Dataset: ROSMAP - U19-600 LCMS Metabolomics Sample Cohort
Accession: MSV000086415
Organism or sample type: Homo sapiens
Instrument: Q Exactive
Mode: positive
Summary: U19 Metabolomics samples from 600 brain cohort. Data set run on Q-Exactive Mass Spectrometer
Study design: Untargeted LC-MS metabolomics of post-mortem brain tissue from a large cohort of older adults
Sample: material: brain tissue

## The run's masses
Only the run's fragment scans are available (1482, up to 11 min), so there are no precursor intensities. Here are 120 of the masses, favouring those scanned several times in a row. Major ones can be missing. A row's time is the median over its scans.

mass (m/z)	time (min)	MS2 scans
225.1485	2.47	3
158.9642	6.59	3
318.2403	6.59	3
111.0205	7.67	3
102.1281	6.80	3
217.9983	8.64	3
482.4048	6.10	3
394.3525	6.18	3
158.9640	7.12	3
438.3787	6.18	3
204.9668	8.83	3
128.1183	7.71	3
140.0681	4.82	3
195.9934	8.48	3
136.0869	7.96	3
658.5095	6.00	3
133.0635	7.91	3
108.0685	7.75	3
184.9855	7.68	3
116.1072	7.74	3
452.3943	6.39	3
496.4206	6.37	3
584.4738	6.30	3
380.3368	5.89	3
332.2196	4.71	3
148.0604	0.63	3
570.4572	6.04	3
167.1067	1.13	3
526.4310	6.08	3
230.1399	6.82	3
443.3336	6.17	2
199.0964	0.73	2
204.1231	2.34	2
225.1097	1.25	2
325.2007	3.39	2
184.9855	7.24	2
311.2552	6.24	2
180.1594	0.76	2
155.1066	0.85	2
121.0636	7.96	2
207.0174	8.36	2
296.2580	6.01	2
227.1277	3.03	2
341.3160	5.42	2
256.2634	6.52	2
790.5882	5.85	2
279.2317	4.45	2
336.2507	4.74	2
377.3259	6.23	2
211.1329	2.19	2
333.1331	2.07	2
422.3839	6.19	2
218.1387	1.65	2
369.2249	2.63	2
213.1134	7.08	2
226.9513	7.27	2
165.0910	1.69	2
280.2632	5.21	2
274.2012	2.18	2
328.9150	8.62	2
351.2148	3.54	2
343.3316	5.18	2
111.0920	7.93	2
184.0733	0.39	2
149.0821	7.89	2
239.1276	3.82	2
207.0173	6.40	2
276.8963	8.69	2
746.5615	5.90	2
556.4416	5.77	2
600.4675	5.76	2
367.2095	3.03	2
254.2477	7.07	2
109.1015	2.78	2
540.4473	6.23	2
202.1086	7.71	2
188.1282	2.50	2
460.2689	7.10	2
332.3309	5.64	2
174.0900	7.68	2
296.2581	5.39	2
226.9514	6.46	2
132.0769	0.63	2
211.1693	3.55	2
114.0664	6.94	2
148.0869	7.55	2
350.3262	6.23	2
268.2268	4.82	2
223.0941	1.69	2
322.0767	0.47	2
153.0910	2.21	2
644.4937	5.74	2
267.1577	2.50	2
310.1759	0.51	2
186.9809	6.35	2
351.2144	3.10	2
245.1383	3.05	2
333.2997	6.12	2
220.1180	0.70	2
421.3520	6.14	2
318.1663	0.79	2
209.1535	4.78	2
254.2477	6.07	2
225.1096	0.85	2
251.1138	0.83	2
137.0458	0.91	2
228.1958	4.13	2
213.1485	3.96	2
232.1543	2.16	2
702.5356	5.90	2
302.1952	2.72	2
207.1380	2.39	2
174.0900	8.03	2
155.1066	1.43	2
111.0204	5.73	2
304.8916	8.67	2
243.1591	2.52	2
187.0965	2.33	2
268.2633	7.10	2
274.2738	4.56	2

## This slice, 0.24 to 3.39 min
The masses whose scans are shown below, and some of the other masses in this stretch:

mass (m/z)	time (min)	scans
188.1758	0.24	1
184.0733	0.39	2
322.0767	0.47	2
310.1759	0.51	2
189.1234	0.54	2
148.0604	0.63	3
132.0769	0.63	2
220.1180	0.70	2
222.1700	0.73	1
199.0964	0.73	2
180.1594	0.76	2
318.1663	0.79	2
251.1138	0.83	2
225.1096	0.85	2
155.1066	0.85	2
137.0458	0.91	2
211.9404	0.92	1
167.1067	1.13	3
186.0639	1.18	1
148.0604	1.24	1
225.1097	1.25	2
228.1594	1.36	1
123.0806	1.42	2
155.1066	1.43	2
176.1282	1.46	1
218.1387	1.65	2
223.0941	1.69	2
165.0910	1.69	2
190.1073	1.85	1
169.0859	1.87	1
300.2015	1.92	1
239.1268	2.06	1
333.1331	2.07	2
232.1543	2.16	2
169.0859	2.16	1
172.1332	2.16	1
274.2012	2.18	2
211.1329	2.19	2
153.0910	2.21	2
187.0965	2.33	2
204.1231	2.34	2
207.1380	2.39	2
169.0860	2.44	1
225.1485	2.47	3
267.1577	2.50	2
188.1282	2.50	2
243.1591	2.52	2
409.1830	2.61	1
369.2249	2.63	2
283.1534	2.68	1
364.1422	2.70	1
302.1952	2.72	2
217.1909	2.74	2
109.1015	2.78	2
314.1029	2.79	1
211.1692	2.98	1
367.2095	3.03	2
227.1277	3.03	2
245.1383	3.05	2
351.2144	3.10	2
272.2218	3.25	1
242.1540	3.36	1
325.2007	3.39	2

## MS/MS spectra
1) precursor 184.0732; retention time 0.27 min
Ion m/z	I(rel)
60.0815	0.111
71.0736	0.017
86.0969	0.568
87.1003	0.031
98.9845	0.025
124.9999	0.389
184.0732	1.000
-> Putatively Phosphocholine (C5H15NO4P, [M]+): C[N+](C)(C)CCOP(=O)(O)O. Belongs to Organic nitrogen compounds / Organonitrogen compounds.
Annotated peaks: 184.0732: C5H15NO4P+ precursor | 124.9999: C2H6O4P+ | 98.9845: H4O4P+ | 86.0969: C5H12N+ | 60.0815: C3H10N+ protonated trimethylamine

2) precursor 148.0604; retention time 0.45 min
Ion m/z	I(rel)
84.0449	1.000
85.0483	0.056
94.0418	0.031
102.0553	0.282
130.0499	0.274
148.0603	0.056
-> glutamic acid, C5H9NO4, [M+H]+, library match (level 2). SMILES NC(CCC(=O)O)C(=O)O. Belongs to Carboxylic acids and derivatives.
Annotated peaks: 148.0603: C5H10NO4+ precursor | 130.0499: C5H8NO3+ | 102.0553: C4H8NO2+ | 84.0449: C4H6NO+

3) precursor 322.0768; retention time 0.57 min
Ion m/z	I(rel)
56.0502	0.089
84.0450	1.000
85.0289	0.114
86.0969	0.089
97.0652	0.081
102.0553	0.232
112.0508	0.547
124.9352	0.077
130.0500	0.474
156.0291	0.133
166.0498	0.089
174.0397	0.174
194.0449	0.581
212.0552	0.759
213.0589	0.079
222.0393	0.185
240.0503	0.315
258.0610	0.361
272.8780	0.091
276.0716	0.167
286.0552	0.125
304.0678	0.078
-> Likely formula C11H15NO10 ([M+H]+, ion C11H16NO10+). (p = 0.95). Likely class: Carboxylic acids and derivatives.
Annotated peaks: 304.0678: C11H14NO9+ | 276.0716: C10H14NO8+ | 258.0610: C10H12NO7+ | 240.0503: C10H10NO6+ | 222.0393: C10H8NO5+ | 212.0552: C9H10NO5+ | 194.0449: C9H8NO4+ | 174.0397: C6H8NO5+ | 166.0498: C8H8NO3+ | 156.0291: C6H6NO4+ | 130.0500: C5H8NO3+ | 102.0553: C4H8NO2+ | 97.0652: C6H9O+ | 86.0969: C5H12N+ | 85.0289: C4H5O2+ | 84.0450: C4H6NO+ | 56.0502: C3H6N+

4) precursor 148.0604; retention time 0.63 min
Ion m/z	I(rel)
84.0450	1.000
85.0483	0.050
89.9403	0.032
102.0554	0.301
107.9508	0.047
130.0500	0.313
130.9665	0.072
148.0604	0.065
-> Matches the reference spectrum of glutamic acid. Formula C5H9NO4, ion [M+H]+, structure NC(CCC(=O)O)C(=O)O. Belongs to Organic acids and derivatives / Carboxylic acids and derivatives.
Annotated peaks: 148.0604: C5H10NO4+ precursor | 130.0500: C5H8NO3+ | 102.0554: C4H8NO2+ | 84.0450: C4H6NO+

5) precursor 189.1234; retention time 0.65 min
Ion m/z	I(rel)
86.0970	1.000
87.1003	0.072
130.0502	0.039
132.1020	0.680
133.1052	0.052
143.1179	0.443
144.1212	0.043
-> Likely formula C8H16N2O3 ([M+H]+, ion C8H17N2O3+). (p = 0.96). Likely class: Carboxylic acids and derivatives.
Annotated peaks: 143.1179: C7H15N2O+ | 132.1020: C6H14NO2+ | 86.0970: C5H12N+
Ranked candidates for C8H16N2O3 [M+H]+: 0.15 Gly-Ile, CCC(C)C(NC(=O)CN)C(=O)O | 0.12 Gly-Leu, CC(C)CC(NC(=O)CN)C(=O)O | 0.73 not listed

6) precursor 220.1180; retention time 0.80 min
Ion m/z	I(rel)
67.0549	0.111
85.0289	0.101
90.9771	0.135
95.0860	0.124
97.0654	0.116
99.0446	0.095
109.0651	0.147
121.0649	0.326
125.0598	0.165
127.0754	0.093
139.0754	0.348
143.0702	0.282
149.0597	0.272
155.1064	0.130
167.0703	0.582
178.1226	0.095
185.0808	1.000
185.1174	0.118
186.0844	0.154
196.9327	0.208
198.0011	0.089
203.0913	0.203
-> Likely formula C9H14O5 ([M+NH4]+, ion C9H18NO5+). (p = 0.96).
Annotated peaks: 203.0913: C9H15O5+ | 185.0808: C9H13O4+ | 167.0703: C9H11O3+ | 149.0597: C9H9O2+ | 143.0702: C7H11O3+ | 139.0754: C8H11O2+ | 127.0754: C7H11O2+ | 125.0598: C7H9O2+ | 121.0649: C8H9O+ | 109.0651: C7H9O+ | 99.0446: C5H7O2+ | 97.0654: C6H9O+ | 95.0860: C7H11+ | 85.0289: C4H5O2+ | 67.0549: C5H7+
Ranked candidates for C9H14O5 [M+NH4]+: 0.04 3-hydroxy-4-(6-oxooxan-2-yl)butanoic acid, O=C(O)CC(O)CC1CCCC(=O)O1 | 0.04 4-oxononanedioic acid, O=C(O)CCCCC(=O)CCC(=O)O | 0.03 O=C(O)CCC1CCC(CC(=O)O)O1 (in silico) | 0.89 not listed

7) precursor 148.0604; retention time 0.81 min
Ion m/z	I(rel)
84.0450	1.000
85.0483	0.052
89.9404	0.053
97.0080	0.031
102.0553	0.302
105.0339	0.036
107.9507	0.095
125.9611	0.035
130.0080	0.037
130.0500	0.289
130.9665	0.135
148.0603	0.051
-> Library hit: glutamic acid; C5H9NO4; [M+H]+; NC(CCC(=O)O)C(=O)O. Class: Organic acids and derivatives > Carboxylic acids and derivatives.
Annotated peaks: 148.0603: C5H10NO4+ precursor | 130.0500: C5H8NO3+ | 102.0553: C4H8NO2+ | 84.0450: C4H6NO+

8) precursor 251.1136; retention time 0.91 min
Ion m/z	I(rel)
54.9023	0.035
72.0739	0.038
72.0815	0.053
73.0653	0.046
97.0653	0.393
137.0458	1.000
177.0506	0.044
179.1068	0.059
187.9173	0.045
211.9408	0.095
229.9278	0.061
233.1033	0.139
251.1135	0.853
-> Likely formula C11H14N4O3 ([M+H]+, ion C11H15N4O3+). (p = 0.93).
Annotated peaks: 251.1135: C11H15N4O3+ precursor | 233.1033: C11H13N4O2+ | 137.0458: C5H5N4O+ | 97.0653: C6H9O+ | 73.0653: C4H9O+ | 72.0815: C4H10N+
Ranked candidates for C11H14N4O3 [M+H]+: 0.18 O=C(O)CCCCCn1cnc2c(=O)[nH]cnc21 (in silico) | 0.06 Aristeromycin M, CC1CC(n2cnc3c(=O)[nH]cnc32)C(O)C1O | 0.76 not listed

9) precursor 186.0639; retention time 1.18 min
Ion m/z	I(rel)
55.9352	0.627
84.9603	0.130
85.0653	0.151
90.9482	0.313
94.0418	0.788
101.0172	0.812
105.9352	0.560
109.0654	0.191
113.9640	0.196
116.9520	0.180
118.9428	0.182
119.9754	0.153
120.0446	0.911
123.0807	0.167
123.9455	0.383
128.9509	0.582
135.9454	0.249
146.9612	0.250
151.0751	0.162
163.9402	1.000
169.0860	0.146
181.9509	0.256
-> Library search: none. No formula scored well. Low-mass fragments fit 123.0807 C8H11O+, 109.0654 C7H9O+.

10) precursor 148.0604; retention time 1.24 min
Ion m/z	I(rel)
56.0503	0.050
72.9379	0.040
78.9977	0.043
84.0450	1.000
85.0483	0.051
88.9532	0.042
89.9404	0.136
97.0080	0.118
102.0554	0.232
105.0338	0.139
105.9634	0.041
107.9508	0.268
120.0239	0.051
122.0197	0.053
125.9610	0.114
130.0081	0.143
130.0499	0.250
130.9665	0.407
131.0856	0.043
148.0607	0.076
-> glutamic acid, NC(CCC(=O)O)C(=O)O; C5H9NO4, [M+H]+. No standard was run. (p = 0.94). Likely class: Carboxylic acids and derivatives.
Annotated peaks: 148.0607: C5H10NO4+ precursor | 130.0499: C5H8NO3+ | 102.0554: C4H8NO2+ | 84.0450: C4H6NO+ | 56.0503: C3H6N+
Ranked candidates for C5H9NO4 [M+H]+: 0.94 glutamic acid, NC(CCC(=O)O)C(=O)O | 0.06 not listed

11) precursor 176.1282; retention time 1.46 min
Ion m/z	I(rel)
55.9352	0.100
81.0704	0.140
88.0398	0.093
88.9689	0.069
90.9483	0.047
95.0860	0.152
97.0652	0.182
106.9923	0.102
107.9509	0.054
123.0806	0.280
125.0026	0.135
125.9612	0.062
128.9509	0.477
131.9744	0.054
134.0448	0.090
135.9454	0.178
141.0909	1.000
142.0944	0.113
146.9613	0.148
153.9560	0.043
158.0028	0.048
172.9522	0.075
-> Likely formula C8H14O3 ([M+NH4]+, ion C8H18NO3+). (p = 0.93).
Annotated peaks: 141.0909: C8H13O2+ | 123.0806: C8H11O+ | 97.0652: C6H9O+ | 95.0860: C7H11+ | 81.0704: C6H9+
Ranked candidates for C8H14O3 [M+NH4]+: 0.05 5-ethyl-5-[(1R)-1-hydroxyethyl]oxolan-2-one, CCC1(C(C)O)CCC(=O)O1 | 0.05 4-ethyl-5-oxohexanoic acid, CCC(CCC(=O)O)C(C)=O | 0.04 6-(1-hydroxyethyl)-5-methyloxan-2-one, CC(O)C1OC(=O)CCC1C | 0.86 not listed

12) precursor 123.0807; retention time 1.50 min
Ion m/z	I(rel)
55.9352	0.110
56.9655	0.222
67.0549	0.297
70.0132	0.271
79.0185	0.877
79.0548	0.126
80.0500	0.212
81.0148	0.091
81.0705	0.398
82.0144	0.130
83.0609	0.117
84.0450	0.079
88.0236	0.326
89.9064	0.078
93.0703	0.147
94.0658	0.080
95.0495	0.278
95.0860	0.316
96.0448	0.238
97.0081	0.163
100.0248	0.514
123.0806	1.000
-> Likely formula C8H10O ([M+H]+, ion C8H11O+). (p = 0.94).
Annotated peaks: 123.0806: C8H11O+ precursor | 95.0860: C7H11+ | 95.0495: C6H7O+ | 93.0703: C7H9+ | 81.0705: C6H9+ | 79.0548: C6H7+ | 79.0185: C5H3O+ | 67.0549: C5H7+

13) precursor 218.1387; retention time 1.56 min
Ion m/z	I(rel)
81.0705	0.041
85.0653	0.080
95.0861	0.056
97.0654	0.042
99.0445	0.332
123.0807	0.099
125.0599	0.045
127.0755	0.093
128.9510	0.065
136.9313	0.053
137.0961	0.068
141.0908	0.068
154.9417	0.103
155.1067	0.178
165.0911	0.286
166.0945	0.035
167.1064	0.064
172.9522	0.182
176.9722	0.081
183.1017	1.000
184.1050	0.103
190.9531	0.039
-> Likely formula C10H16O4 ([M+NH4]+, ion C10H20NO4+). (p = 0.96).
Annotated peaks: 183.1017: C10H15O3+ | 165.0911: C10H13O2+ | 155.1067: C9H15O2+ | 141.0908: C8H13O2+ | 137.0961: C9H13O+ | 127.0755: C7H11O2+ | 125.0599: C7H9O2+ | 123.0807: C8H11O+ | 99.0445: C5H7O2+ | 97.0654: C6H9O+ | 95.0861: C7H11+ | 85.0653: C5H9O+ | 81.0705: C6H9+
Ranked candidates for C10H16O4 [M+NH4]+: 0.17 6,9-dioxo-decanoic acid, CC(=O)CCC(=O)CCCCC(=O)O | 0.83 not listed

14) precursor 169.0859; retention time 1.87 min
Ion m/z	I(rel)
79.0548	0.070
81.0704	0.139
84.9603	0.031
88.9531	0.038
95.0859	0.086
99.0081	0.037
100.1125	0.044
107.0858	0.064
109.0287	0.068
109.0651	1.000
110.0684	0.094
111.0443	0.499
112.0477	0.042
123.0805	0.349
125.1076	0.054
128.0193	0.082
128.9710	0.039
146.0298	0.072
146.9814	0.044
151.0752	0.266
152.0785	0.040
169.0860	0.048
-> Likely formula C9H12O3 ([M+H]+, ion C9H13O3+). (p = 0.91).
Annotated peaks: 169.0860: C9H13O3+ precursor | 151.0752: C9H11O2+ | 123.0805: C8H11O+ | 111.0443: C6H7O2+ | 109.0651: C7H9O+ | 109.0287: C6H5O2+ | 107.0858: C8H11+ | 95.0859: C7H11+ | 81.0704: C6H9+ | 79.0548: C6H7+

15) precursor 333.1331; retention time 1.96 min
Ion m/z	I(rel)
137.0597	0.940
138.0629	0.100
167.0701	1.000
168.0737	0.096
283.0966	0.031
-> Ion formula C18H21O6+; adduct and structure open. (p = 1.00).
Annotated peaks: 167.0701: C9H11O3+ | 137.0597: C8H9O2+

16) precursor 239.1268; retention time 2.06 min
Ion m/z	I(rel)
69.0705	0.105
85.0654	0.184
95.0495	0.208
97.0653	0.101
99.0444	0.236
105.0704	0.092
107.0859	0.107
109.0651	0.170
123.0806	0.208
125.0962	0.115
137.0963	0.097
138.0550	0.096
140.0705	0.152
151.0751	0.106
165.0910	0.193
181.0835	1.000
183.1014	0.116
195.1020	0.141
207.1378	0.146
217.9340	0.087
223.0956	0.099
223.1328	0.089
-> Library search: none. No formula scored well. Mass differences fit C5H8O4 to 107.0859. Low-mass fragments fit 137.0963 C9H13O+, 125.0962 C8H13O+, 123.0806 C8H11O+, 109.0651 C7H9O+, 107.0859 C8H11+, 105.0704 C8H9+, 99.0444 C5H7O2+, 97.0653 C6H9O+, 95.0495 C6H7O+, 85.0654 C5H9O+, 69.0705 C5H9+.

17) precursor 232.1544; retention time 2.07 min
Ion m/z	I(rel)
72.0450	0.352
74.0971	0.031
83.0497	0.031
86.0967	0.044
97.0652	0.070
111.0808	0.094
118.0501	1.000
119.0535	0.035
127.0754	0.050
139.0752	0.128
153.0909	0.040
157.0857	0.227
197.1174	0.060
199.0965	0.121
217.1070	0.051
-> Best ion formula, uncertain: C11H22NO4+. (p = 0.73).
Annotated peaks: 197.1174: C11H17O3+ | 157.0857: C8H13O3+ | 139.0752: C8H11O2+ | 127.0754: C7H11O2+ | 118.0501: C4H8NO3+ | 111.0808: C7H11O+ | 97.0652: C6H9O+ | 86.0967: C5H12N+ | 72.0450: C3H6NO+

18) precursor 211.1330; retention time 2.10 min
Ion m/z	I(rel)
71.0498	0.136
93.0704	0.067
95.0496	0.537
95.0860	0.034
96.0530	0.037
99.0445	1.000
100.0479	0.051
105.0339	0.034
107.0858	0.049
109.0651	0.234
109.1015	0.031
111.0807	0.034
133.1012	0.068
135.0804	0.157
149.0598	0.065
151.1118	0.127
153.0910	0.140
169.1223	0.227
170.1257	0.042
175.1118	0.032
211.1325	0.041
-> Ion formula C12H19O3+; adduct and structure open. (p = 1.00).
Annotated peaks: 211.1325: C12H19O3+ precursor | 169.1223: C10H17O2+ | 153.0910: C9H13O2+ | 151.1118: C10H15O+ | 149.0598: C9H9O2+ | 135.0804: C9H11O+ | 133.1012: C10H13+ | 109.0651: C7H9O+ | 107.0858: C8H11+ | 99.0445: C5H7O2+ | 95.0496: C6H7O+ | 93.0704: C7H9+ | 71.0498: C4H7O+

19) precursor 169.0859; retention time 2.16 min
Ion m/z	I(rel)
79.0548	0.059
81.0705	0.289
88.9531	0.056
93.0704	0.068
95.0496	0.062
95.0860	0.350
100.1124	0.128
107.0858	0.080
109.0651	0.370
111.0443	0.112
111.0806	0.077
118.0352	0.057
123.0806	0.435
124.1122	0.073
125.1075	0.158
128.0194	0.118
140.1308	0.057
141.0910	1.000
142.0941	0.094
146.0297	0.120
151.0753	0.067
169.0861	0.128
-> Ion formula C9H13O3+; adduct and structure open. (p = 1.00).
Annotated peaks: 169.0861: C9H13O3+ precursor | 151.0753: C9H11O2+ | 141.0910: C8H13O2+ | 123.0806: C8H11O+ | 111.0806: C7H11O+ | 111.0443: C6H7O2+ | 109.0651: C7H9O+ | 107.0858: C8H11+ | 95.0860: C7H11+ | 95.0496: C6H7O+ | 93.0704: C7H9+ | 81.0705: C6H9+ | 79.0548: C6H7+

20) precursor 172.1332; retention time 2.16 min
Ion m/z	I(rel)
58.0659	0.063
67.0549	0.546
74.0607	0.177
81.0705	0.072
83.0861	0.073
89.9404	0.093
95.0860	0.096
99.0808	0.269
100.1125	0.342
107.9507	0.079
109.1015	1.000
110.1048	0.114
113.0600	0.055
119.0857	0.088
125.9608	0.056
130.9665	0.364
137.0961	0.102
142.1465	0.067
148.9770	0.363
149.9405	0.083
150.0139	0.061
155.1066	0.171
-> Ion formula C9H18NO2+; adduct and structure open. (p = 0.99).
Annotated peaks: 155.1066: C9H15O2+ | 137.0961: C9H13O+ | 119.0857: C9H11+ | 113.0600: C6H9O2+ | 109.1015: C8H13+ | 99.0808: C6H11O+ | 95.0860: C7H11+ | 83.0861: C6H11+ | 81.0705: C6H9+ | 67.0549: C5H7+

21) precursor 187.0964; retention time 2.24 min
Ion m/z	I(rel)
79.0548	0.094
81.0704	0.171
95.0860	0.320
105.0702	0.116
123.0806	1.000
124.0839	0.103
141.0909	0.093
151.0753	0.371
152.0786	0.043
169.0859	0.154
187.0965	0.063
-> Ion formula C9H15O4+; adduct and structure open. (p = 1.00).
Annotated peaks: 187.0965: C9H15O4+ precursor | 169.0859: C9H13O3+ | 151.0753: C9H11O2+ | 141.0909: C8H13O2+ | 123.0806: C8H11O+ | 105.0702: C8H9+ | 95.0860: C7H11+ | 81.0704: C6H9+ | 79.0548: C6H7+

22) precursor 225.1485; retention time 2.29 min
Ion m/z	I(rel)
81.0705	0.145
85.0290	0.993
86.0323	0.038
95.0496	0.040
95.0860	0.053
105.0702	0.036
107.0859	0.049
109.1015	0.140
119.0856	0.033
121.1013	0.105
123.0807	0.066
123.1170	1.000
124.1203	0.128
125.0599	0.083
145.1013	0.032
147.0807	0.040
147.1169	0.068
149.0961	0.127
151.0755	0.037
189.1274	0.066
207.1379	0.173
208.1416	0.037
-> Ion formula C13H21O3+; adduct and structure open. (p = 1.00).
Annotated peaks: 207.1379: C13H19O2+ | 189.1274: C13H17O+ | 149.0961: C10H13O+ | 147.1169: C11H15+ | 147.0807: C10H11O+ | 125.0599: C7H9O2+ | 123.1170: C9H15+ | 123.0807: C8H11O+ | 121.1013: C9H13+ | 109.1015: C8H13+ | 107.0859: C8H11+ | 95.0860: C7H11+ | 85.0290: C4H5O2+ | 81.0705: C6H9+

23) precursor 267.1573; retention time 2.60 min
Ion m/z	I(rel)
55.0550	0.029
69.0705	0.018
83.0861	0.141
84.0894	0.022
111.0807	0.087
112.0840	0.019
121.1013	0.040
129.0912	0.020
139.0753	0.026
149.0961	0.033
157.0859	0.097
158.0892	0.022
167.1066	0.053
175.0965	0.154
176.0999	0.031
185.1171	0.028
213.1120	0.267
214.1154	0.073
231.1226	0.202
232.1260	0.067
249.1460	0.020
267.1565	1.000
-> Likely formula C13H24O4 ([M+Na]+, ion C13H24NaO4+). (p = 0.80).
Annotated peaks: 267.1565: C13H24NaO4+ precursor | 249.1460: C13H22NaO3+ | 185.1171: C10H17O3+ | 175.0965: C8H15O4+ | 167.1066: C10H15O2+ | 157.0859: C8H13O3+ | 149.0961: C10H13O+ | 139.0753: C8H11O2+ | 129.0912: C7H13O2+ | 121.1013: C9H13+ | 111.0807: C7H11O+ | 83.0861: C6H11+ | 69.0705: C5H9+ | 55.0550: C4H7+

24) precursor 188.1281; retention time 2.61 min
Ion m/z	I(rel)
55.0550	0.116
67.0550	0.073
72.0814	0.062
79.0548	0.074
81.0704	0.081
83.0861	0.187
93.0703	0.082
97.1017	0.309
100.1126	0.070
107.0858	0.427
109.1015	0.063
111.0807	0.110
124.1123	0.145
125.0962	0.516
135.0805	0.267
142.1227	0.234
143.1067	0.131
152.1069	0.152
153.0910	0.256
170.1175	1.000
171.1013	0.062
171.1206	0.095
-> [M+H]+ of C9H17NO3; best candidate, uncertain: 9-amino-9-oxononanoic acid, NC(=O)CCCCCCCC(=O)O. (p = 0.51). Likely class: Fatty Acyls.
Annotated peaks: 171.1013: C9H15O3+ | 170.1175: C9H16NO2+ | 153.0910: C9H13O2+ | 152.1069: C9H14NO+ | 143.1067: C8H15O2+ | 142.1227: C8H16NO+ | 135.0805: C9H11O+ | 125.0962: C8H13O+ | 124.1123: C8H14N+ | 111.0807: C7H11O+ | 109.1015: C8H13+ | 107.0858: C8H11+ | 100.1126: C6H14N+ | 97.1017: C7H13+ | 93.0703: C7H9+ | 83.0861: C6H11+ | 81.0704: C6H9+ | 79.0548: C6H7+ | 72.0814: C4H10N+ | 67.0550: C5H7+ | 55.0550: C4H7+
Ranked candidates for C9H17NO3 [M+H]+: 0.51 9-amino-9-oxononanoic acid, NC(=O)CCCCCCCC(=O)O | 0.07 8-amino-7-oxononanoic acid, CC(N)C(=O)CCCCCC(=O)O | 0.05 8-amino-2-methyl-8-oxooctanoic acid, CC(CCCCCC(N)=O)C(=O)O | 0.37 not listed

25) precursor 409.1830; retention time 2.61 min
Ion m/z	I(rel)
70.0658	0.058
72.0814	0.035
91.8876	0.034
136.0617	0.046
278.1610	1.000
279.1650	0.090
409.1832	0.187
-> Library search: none. No formula scored well.

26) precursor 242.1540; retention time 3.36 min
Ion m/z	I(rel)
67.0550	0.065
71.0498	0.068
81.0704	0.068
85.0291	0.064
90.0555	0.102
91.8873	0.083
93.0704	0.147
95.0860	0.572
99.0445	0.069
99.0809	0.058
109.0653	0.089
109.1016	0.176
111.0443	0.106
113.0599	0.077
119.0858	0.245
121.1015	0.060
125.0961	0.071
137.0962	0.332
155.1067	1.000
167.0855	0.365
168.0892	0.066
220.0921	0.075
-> Ion formula C16H20NO+; adduct and structure open. (p = 0.97). Likely class: Benzene and substituted derivatives.
Annotated peaks: 167.0855: C13H11+ | 137.0962: C9H13O+ | 125.0961: C8H13O+ | 121.1015: C9H13+ | 119.0858: C9H11+ | 109.1016: C8H13+ | 109.0653: C7H9O+ | 99.0809: C6H11O+ | 95.0860: C7H11+ | 93.0704: C7H9+ | 81.0704: C6H9+ | 71.0498: C4H7O+ | 67.0550: C5H7+

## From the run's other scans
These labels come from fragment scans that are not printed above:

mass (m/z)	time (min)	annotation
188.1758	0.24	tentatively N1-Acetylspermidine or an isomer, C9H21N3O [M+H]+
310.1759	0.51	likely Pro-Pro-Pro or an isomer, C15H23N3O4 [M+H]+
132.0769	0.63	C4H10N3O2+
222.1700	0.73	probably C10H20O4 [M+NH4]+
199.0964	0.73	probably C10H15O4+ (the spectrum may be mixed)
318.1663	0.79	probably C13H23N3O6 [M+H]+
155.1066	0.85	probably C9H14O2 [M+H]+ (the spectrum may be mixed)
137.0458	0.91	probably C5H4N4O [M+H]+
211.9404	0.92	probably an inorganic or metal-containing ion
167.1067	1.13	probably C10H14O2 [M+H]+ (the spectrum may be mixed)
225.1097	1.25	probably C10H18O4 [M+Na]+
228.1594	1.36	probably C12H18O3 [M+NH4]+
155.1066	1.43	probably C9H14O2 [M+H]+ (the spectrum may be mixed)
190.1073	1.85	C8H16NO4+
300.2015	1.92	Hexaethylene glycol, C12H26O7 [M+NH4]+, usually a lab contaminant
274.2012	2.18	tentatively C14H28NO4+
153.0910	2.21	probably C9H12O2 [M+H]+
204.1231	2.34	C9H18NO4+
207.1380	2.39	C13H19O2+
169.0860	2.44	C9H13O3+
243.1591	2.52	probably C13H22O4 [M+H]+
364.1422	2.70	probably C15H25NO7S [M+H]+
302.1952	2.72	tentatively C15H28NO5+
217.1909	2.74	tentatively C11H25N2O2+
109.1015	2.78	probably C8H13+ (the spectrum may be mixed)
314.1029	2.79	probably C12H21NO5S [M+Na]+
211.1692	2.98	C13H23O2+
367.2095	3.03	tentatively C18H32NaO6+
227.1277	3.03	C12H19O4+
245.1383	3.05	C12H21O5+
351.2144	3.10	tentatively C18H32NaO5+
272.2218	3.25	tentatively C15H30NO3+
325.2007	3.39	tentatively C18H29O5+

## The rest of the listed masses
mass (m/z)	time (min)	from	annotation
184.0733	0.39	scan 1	putatively Phosphocholine, C5H15NO4P [M]+
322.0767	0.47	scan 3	probably C11H15NO10 [M+H]+
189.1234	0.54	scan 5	probably C8H16N2O3 [M+H]+
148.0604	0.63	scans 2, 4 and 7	putatively glutamic acid, C5H9NO4 [M+H]+
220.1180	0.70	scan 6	probably C9H14O5 [M+NH4]+
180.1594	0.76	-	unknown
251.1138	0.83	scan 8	probably C11H14N4O3 [M+H]+
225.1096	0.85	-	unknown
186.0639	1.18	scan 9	unknown
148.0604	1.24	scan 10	glutamic acid, C5H9NO4 [M+H]+
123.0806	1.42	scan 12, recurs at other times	probably C8H10O [M+H]+ (perhaps background, or a peak's tail)
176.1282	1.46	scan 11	probably C8H14O3 [M+NH4]+
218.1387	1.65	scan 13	probably C10H16O4 [M+NH4]+
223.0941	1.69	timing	probably [M+Na]+ of the molecule that gives 218.1387 (C10H16O4)
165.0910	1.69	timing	probably [M+H-2H2O]+ of the molecule that gives 218.1387 (C10H16O4)
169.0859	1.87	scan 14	probably C9H12O3 [M+H]+
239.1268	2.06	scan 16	unknown
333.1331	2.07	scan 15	C18H21O6+
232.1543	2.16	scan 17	tentatively C11H22NO4+
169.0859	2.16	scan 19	C9H13O3+
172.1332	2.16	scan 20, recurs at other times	C9H18NO2+ (perhaps background, or a peak's tail)
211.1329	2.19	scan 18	C12H19O3+
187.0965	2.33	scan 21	C9H15O4+
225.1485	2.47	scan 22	C13H21O3+
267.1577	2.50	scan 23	probably C13H24O4 [M+Na]+
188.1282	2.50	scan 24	tentatively 9-amino-9-oxononanoic acid, C9H17NO3 [M+H]+
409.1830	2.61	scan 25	unknown
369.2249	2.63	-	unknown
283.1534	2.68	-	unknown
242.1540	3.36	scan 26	C16H20NO+

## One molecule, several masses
- At 1.65 min, 3 masses probably come from one molecule, C10H16O4: 218.1387 [M+NH4]+, 223.0941 [M+Na]+ and 165.0910 [M+H-2H2O]+.